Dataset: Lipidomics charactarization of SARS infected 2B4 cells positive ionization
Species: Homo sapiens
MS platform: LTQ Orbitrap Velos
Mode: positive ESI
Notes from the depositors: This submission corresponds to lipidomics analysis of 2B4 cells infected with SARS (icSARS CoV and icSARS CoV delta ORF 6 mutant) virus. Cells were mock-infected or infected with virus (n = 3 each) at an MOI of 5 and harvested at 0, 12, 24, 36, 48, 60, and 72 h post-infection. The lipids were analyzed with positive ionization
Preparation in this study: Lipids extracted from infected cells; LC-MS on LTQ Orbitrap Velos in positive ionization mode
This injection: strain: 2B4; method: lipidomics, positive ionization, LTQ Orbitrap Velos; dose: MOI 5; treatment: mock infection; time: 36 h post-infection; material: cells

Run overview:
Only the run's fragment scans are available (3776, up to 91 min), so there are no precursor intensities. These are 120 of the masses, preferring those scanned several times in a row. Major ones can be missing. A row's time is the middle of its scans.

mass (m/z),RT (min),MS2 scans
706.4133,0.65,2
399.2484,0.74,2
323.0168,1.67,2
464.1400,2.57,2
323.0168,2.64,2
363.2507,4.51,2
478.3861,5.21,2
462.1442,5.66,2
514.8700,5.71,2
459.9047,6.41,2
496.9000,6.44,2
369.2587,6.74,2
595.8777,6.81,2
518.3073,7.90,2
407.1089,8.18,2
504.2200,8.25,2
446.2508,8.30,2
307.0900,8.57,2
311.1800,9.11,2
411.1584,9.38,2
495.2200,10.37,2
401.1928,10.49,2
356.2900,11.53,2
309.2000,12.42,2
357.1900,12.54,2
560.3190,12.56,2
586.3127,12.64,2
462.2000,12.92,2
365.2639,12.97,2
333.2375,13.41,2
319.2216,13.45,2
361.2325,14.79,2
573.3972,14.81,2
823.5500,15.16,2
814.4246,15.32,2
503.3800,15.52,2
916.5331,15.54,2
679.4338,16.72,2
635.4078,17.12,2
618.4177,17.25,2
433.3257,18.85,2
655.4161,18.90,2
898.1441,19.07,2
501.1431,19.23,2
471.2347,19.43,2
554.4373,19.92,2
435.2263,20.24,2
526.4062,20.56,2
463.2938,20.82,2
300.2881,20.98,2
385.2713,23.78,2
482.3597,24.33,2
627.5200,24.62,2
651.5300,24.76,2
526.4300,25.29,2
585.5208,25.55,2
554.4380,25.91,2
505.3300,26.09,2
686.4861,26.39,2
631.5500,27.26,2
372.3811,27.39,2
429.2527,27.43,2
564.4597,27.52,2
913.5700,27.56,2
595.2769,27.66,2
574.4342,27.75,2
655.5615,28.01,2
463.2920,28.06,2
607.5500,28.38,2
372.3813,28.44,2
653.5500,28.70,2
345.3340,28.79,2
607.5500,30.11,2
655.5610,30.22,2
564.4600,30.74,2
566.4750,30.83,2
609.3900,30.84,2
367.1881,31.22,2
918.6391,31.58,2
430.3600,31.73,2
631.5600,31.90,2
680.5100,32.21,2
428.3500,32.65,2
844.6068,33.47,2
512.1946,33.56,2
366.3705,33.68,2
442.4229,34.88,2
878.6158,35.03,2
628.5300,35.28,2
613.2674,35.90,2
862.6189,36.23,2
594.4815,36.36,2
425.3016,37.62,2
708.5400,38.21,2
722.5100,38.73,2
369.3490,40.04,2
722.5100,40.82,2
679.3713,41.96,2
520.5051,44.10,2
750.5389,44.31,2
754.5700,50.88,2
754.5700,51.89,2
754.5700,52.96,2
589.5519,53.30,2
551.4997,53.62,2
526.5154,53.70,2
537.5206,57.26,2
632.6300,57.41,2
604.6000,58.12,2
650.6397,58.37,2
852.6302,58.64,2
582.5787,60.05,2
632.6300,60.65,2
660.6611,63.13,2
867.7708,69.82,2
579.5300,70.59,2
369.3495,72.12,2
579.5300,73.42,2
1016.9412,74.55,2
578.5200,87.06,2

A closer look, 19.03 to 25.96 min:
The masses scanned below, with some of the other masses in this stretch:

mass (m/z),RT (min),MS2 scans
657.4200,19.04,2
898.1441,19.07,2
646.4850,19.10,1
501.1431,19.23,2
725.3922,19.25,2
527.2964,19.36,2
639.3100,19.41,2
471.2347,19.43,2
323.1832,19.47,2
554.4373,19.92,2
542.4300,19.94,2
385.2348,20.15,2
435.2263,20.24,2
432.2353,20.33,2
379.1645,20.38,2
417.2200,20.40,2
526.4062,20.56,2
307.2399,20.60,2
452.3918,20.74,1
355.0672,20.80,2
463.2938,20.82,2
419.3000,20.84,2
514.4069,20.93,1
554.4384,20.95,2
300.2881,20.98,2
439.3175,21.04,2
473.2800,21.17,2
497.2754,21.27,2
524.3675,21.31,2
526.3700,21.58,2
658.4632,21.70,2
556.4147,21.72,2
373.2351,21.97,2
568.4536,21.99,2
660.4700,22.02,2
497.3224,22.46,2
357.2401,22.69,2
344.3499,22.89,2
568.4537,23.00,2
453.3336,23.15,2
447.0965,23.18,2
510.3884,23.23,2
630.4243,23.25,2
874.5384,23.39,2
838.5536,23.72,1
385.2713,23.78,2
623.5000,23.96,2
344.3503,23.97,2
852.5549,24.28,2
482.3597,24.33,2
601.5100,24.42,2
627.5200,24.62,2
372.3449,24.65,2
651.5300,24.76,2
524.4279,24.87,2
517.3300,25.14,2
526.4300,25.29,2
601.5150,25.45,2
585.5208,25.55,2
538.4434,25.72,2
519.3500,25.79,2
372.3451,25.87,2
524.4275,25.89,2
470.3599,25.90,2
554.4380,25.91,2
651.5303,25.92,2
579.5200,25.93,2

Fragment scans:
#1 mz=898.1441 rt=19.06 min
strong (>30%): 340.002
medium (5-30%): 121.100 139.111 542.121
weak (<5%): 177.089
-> Small ions: 139.111 C9H15O+, 121.100 C9H13+. No formula scored well. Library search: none.

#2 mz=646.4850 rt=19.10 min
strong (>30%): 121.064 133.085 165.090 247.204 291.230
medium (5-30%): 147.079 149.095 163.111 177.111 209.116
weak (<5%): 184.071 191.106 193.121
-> Ion C35H68NO9+, likely [M+NH4]+ of C35H64O9; structure open. Estimated probability 0.92. Class: Phenol ethers.
Peaks:
- 291.230 = C19H31O2+
- 247.204 = C17H27O+
- 209.116 = C12H17O3+
- 165.090 = C10H13O2+
- 163.111 = C11H15O+
- 149.095 = C10H13O+
- 147.079 = C10H11O+
- 121.064 = C8H9O+
Ranked candidates for C35H64O9 [M+NH4]+:
- CCCCCCCCCc1ccc(OCCOCCOCCOCCOCCOCCOCCOCCOCCCC)cc1, p=8%
- CCCCCCCCCc1ccc(OCCOCCOCCOCCOCCOCCOCCOCCOC(C)(C)C)cc1 (in silico), p=6%
- not listed, p=86%

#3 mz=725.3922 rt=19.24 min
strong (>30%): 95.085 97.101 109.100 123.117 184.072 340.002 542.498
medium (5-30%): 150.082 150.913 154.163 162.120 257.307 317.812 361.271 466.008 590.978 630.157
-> Small ions: 123.117 C9H15+, 109.100 C8H13+, 97.101 C7H13+, 95.085 C7H11+. No formula scored well. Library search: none.

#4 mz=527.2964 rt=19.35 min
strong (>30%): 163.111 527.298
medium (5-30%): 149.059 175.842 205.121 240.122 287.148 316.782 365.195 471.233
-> Ion C31H43O7+, likely [M+H]+ of C31H42O7; structure open. Estimated probability 0.84.
Peaks:
- 527.298 = C31H43O7+ precursor
- 365.195 = C20H29O6+
- 287.148 = C14H23O6+
- 205.121 = C13H17O2+
- 163.111 = C11H15O+
- 149.059 = C9H9O2+
Ranked candidates:
- CC(C)(C)c1cc(CCC(=O)OCC2(COC(=O)CCc3ccc(O)c(C(C)(C)C)c3)COC2)ccc1O as [M+H]+ (in silico), p=17%
- CC(C)(C)c1cc(CCC(=O)OCC(CO)(CO)COC(=O)CCc2ccc(O)c(C(C)(C)C)c2)ccc1O as [M+H-H2O]+, p=10%
- not listed, p=73%

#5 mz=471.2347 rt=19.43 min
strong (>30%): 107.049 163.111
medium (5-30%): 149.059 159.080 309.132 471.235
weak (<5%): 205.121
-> Ion formula C27H35O7+; adduct and structure open. Estimated probability 0.97.
Peaks:
- 471.235 = C27H35O7+ precursor
- 309.132 = C16H21O6+
- 163.111 = C11H15O+
- 159.080 = C11H11O+
- 149.059 = C9H9O2+
- 107.049 = C7H7O+

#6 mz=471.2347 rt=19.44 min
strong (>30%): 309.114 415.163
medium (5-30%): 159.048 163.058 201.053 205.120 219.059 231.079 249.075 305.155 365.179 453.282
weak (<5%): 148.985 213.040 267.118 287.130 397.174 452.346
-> Ion formula C27H35O7+; adduct and structure open. This scan alone may not settle the call.

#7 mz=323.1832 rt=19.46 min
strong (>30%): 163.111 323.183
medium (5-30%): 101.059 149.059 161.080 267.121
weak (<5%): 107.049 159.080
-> Ion formula probably C18H27O5+. Estimated probability 0.60.
Peaks:
- 323.183 = C18H27O5+ precursor
- 267.121 = C14H19O5+ (loss of C4H8)
- 163.111 = C11H15O+
- 161.080 = C7H13O4+
- 149.059 = C9H9O2+
- 107.049 = C7H7O+
- 101.059 = C5H9O2+
Ranked candidates for C18H26O5 [M+H]+:
- CC(C)(C)c1cc(CCC(=O)OCC2(CO)COC2)ccc1O (in silico), p=14%
- not listed, p=86%

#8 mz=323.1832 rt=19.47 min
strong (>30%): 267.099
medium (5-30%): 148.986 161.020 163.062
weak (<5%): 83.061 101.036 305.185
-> Ion formula probably C18H27O5+. This scan alone may not settle the call. Some main peaks are unassigned, so the spectrum may be mixed.

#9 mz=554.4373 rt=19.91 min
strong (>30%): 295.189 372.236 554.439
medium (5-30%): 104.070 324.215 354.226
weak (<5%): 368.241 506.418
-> Ion formula probably C32H60NO6+. This scan alone may not settle the call. Estimated probability 0.70.
Peaks:
- 554.439 = C32H60NO6+ precursor
- 372.236 = C19H34NO6+
- 354.226 = C19H32NO5+
- 324.215 = C18H30NO4+
- 295.189 = C17H27O4+
- 104.070 = C4H10NO2+

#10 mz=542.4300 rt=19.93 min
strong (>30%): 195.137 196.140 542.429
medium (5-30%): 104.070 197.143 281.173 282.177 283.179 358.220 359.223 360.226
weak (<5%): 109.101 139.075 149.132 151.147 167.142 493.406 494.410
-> Small ions: 151.147 C11H19+, 109.101 C8H13+, 104.070 C4H10NO2+. No formula scored well. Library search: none.

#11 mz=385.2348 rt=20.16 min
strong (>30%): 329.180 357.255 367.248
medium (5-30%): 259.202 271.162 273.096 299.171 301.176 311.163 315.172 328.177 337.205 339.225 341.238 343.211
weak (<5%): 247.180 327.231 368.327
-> Ion formula C24H33O4+; adduct and structure open. This scan alone may not settle the call. Some main peaks are unassigned, so the spectrum may be mixed.

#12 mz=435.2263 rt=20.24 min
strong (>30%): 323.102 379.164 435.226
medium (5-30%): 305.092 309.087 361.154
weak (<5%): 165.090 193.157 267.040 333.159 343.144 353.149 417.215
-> Neutral losses: C4H8 to 379.164. Candidate ion formulas, none certain: C24H36O5P+ 0.45. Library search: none.

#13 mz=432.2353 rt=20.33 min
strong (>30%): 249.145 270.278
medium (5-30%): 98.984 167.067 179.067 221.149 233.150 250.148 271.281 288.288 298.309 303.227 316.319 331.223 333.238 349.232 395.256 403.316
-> No formula scored well. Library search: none.

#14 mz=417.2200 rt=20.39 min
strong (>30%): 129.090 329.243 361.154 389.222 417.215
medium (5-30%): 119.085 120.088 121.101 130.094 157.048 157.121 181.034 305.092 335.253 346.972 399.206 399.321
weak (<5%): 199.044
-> Small ions: 157.121 C9H17O2+, 129.090 C7H13O2+, 121.101 C9H13+, 119.085 C9H11+. No formula scored well. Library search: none.

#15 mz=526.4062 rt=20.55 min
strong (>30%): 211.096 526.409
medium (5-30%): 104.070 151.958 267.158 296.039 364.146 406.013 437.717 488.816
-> Ion formula probably C30H56NO6+. This scan alone may not settle the call. Estimated probability 0.76.
Peaks:
- 526.409 = C30H56NO6+ precursor
- 267.158 = C15H23O4+
- 211.096 = C11H15O4+
- 104.070 = C4H10NO2+

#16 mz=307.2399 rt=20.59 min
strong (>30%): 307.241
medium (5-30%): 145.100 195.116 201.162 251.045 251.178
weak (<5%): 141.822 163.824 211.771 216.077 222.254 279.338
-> Neutral losses: C4H8 to 251.178. Small ions: 145.100 C11H13+. No formula scored well. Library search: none.

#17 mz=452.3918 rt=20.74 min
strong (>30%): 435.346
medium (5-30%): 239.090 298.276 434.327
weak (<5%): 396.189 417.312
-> Ion formula probably C24H54NO6+. This scan alone may not settle the call. Some main peaks are unassigned, so the spectrum may be mixed.

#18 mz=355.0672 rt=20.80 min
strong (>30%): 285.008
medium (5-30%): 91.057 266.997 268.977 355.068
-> Likely siloxane background ion. Estimated probability 0.95.

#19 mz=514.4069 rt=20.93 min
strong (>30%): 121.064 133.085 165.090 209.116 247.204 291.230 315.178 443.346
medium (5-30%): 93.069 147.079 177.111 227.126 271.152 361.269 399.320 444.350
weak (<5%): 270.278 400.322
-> Ion C29H56NO6+, likely [M+NH4]+ of C29H52O6; structure open. Estimated probability 0.97.
Peaks:
- 315.178 = C16H27O6+
- 271.152 = C14H23O5+
- 270.278 = C17H36NO+
- 247.204 = C17H27O+
- 227.126 = C12H19O4+
- 209.116 = C12H17O3+
- 165.090 = C10H13O2+
- 147.079 = C10H11O+
- 121.064 = C8H9O+
- 93.069 = C7H9+

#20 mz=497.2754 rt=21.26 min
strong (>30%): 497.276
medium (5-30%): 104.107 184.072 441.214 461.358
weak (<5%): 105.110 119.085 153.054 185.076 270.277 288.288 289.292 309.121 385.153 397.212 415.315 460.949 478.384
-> Neutral losses: C4H8 to 441.214. Small ions: 104.107 C5H14NO+. Possible markers: 104.107 (choline). No formula scored well. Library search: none.

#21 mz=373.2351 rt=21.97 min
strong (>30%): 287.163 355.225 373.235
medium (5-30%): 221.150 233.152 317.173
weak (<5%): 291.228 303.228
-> Ion formula C23H33O4+; adduct and structure open. Estimated probability 0.99.
Peaks:
- 373.235 = C23H33O4+ precursor
- 355.225 = C23H31O3+ (loss of H2O)
- 317.173 = C19H25O4+ (loss of C4H8)
- 287.163 = C18H23O3+ (loss of C5H10O)
- 233.152 = C15H21O2+

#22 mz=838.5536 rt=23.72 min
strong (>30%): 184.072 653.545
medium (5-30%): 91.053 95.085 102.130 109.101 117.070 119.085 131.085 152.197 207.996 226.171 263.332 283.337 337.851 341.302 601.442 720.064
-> phosphatidylserine; PS 40:5; C46H80NO10P; [M+H]+.
Peaks:
- 341.302 = C21H41O3+
- 131.085 = C10H11+
- 119.085 = C9H11+
- 117.070 = C9H9+
- 109.101 = C8H13+
- 95.085 = C7H11+
- 91.053 = C7H7+

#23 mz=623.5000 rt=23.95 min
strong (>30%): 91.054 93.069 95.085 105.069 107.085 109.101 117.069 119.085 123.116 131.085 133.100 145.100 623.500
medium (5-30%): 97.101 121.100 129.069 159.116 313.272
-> Ion C41H67O4+, likely [M+H-H2O]+ of C41H68O5; structure open. Estimated probability 0.96. Class: Glycerolipids.
Peaks:
- 623.500 = C41H67O4+ precursor
- 313.272 = C19H37O3+
- 159.116 = C12H15+
- 145.100 = C11H13+
- 133.100 = C10H13+
- 131.085 = C10H11+
- 129.069 = C10H9+
- 123.116 = C9H15+
- 121.100 = C9H13+
- 119.085 = C9H11+
- 117.069 = C9H9+
- 109.101 = C8H13+
- 107.085 = C8H11+
- 105.069 = C8H9+
- 97.101 = C7H13+
- 95.085 = C7H11+
- 93.069 = C7H9+
- 91.054 = C7H7+

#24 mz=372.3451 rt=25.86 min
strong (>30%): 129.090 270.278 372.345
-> Ion formula probably C22H46NO3+. Estimated probability 0.88.
Peaks:
- 372.345 = C22H46NO3+ precursor
- 270.278 = C17H36NO+
- 129.090 = C7H13O2+

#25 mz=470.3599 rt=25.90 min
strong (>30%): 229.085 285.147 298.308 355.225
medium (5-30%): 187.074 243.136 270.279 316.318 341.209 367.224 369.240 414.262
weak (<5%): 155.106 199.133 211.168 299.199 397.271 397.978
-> Ion formula C30H48NO3+; adduct and structure open. This scan alone may not settle the call. Estimated probability 0.94.
Peaks:
- 369.240 = C24H33O3+
- 355.225 = C23H31O3+
- 341.209 = C22H29O3+
- 298.308 = C19H40NO+
- 285.147 = C18H21O3+
- 270.279 = C17H36NO+
- 243.136 = C16H19O2+
- 229.085 = C14H13O3+
- 187.074 = C12H11O2+

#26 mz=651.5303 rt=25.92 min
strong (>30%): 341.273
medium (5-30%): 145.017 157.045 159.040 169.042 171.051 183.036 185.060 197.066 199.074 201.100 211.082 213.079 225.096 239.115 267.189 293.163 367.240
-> Ion formula C43H71O4+; adduct and structure open. This scan alone may not settle the call. Some main peaks are unassigned, so the spectrum may be mixed.

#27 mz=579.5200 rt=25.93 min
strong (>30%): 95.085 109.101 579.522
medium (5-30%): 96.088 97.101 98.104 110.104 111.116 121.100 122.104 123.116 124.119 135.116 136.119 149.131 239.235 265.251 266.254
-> Small ions: 149.131 C11H17+, 135.116 C10H15+, 123.116 C9H15+, 121.100 C9H13+, 111.116 C8H15+, 109.101 C8H13+, 97.101 C7H13+, 95.085 C7H11+. No formula scored well. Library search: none.

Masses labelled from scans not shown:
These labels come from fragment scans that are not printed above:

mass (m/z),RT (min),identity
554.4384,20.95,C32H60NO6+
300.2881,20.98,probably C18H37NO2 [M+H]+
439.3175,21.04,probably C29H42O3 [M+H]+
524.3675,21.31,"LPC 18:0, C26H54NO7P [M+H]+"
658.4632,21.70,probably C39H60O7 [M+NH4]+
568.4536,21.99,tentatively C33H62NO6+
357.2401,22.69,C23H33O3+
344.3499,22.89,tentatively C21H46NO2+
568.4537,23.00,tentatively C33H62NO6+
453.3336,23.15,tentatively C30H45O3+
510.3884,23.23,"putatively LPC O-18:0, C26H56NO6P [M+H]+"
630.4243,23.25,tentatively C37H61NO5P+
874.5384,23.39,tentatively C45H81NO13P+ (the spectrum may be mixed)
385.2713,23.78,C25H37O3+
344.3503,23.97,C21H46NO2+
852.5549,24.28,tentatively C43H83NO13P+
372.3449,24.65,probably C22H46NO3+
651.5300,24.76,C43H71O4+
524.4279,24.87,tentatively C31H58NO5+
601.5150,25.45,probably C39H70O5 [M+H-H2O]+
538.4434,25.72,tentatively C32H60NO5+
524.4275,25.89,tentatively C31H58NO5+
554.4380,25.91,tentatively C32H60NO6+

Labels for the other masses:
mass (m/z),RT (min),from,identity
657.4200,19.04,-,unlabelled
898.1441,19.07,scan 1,unlabelled
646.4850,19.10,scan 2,probably C35H64O9 [M+NH4]+
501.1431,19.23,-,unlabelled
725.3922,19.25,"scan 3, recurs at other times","unlabelled (perhaps background, or a peak's tail)"
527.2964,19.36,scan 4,probably C31H42O7 [M+H]+
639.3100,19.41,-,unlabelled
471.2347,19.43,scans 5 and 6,C27H35O7+
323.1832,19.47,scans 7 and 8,tentatively C18H27O5+
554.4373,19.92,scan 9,tentatively C32H60NO6+
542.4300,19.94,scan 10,unlabelled
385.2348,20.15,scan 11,probably C24H33O4+ (the spectrum may be mixed)
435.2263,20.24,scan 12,unlabelled
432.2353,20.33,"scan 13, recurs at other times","unlabelled (perhaps background, or a peak's tail)"
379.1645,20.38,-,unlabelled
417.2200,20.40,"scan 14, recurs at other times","unlabelled (perhaps background, or a peak's tail)"
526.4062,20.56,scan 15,tentatively C30H56NO6+
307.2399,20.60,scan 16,unlabelled
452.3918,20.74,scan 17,tentatively C24H54NO6+ (the spectrum may be mixed)
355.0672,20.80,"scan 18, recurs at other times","probably a siloxane background ion (perhaps background, or a peak's tail)"
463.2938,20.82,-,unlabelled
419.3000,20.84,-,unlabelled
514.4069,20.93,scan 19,probably C29H52O6 [M+NH4]+
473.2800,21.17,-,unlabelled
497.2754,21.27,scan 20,unlabelled
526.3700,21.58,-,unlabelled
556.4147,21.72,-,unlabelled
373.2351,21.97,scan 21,C23H33O4+
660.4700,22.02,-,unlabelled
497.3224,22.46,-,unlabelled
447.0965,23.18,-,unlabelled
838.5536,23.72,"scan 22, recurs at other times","PS 40:5, C46H80NO10P [M+H]+ (perhaps background, or a peak's tail)"
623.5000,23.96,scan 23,probably C41H68O5 [M+H-H2O]+
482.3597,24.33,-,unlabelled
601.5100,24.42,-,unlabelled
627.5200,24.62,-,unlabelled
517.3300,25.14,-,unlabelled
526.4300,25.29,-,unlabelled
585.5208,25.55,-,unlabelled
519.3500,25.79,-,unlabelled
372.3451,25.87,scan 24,tentatively C22H46NO3+
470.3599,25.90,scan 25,probably C30H48NO3+
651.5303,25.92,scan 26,probably C43H71O4+ (the spectrum may be mixed)
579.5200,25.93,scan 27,unlabelled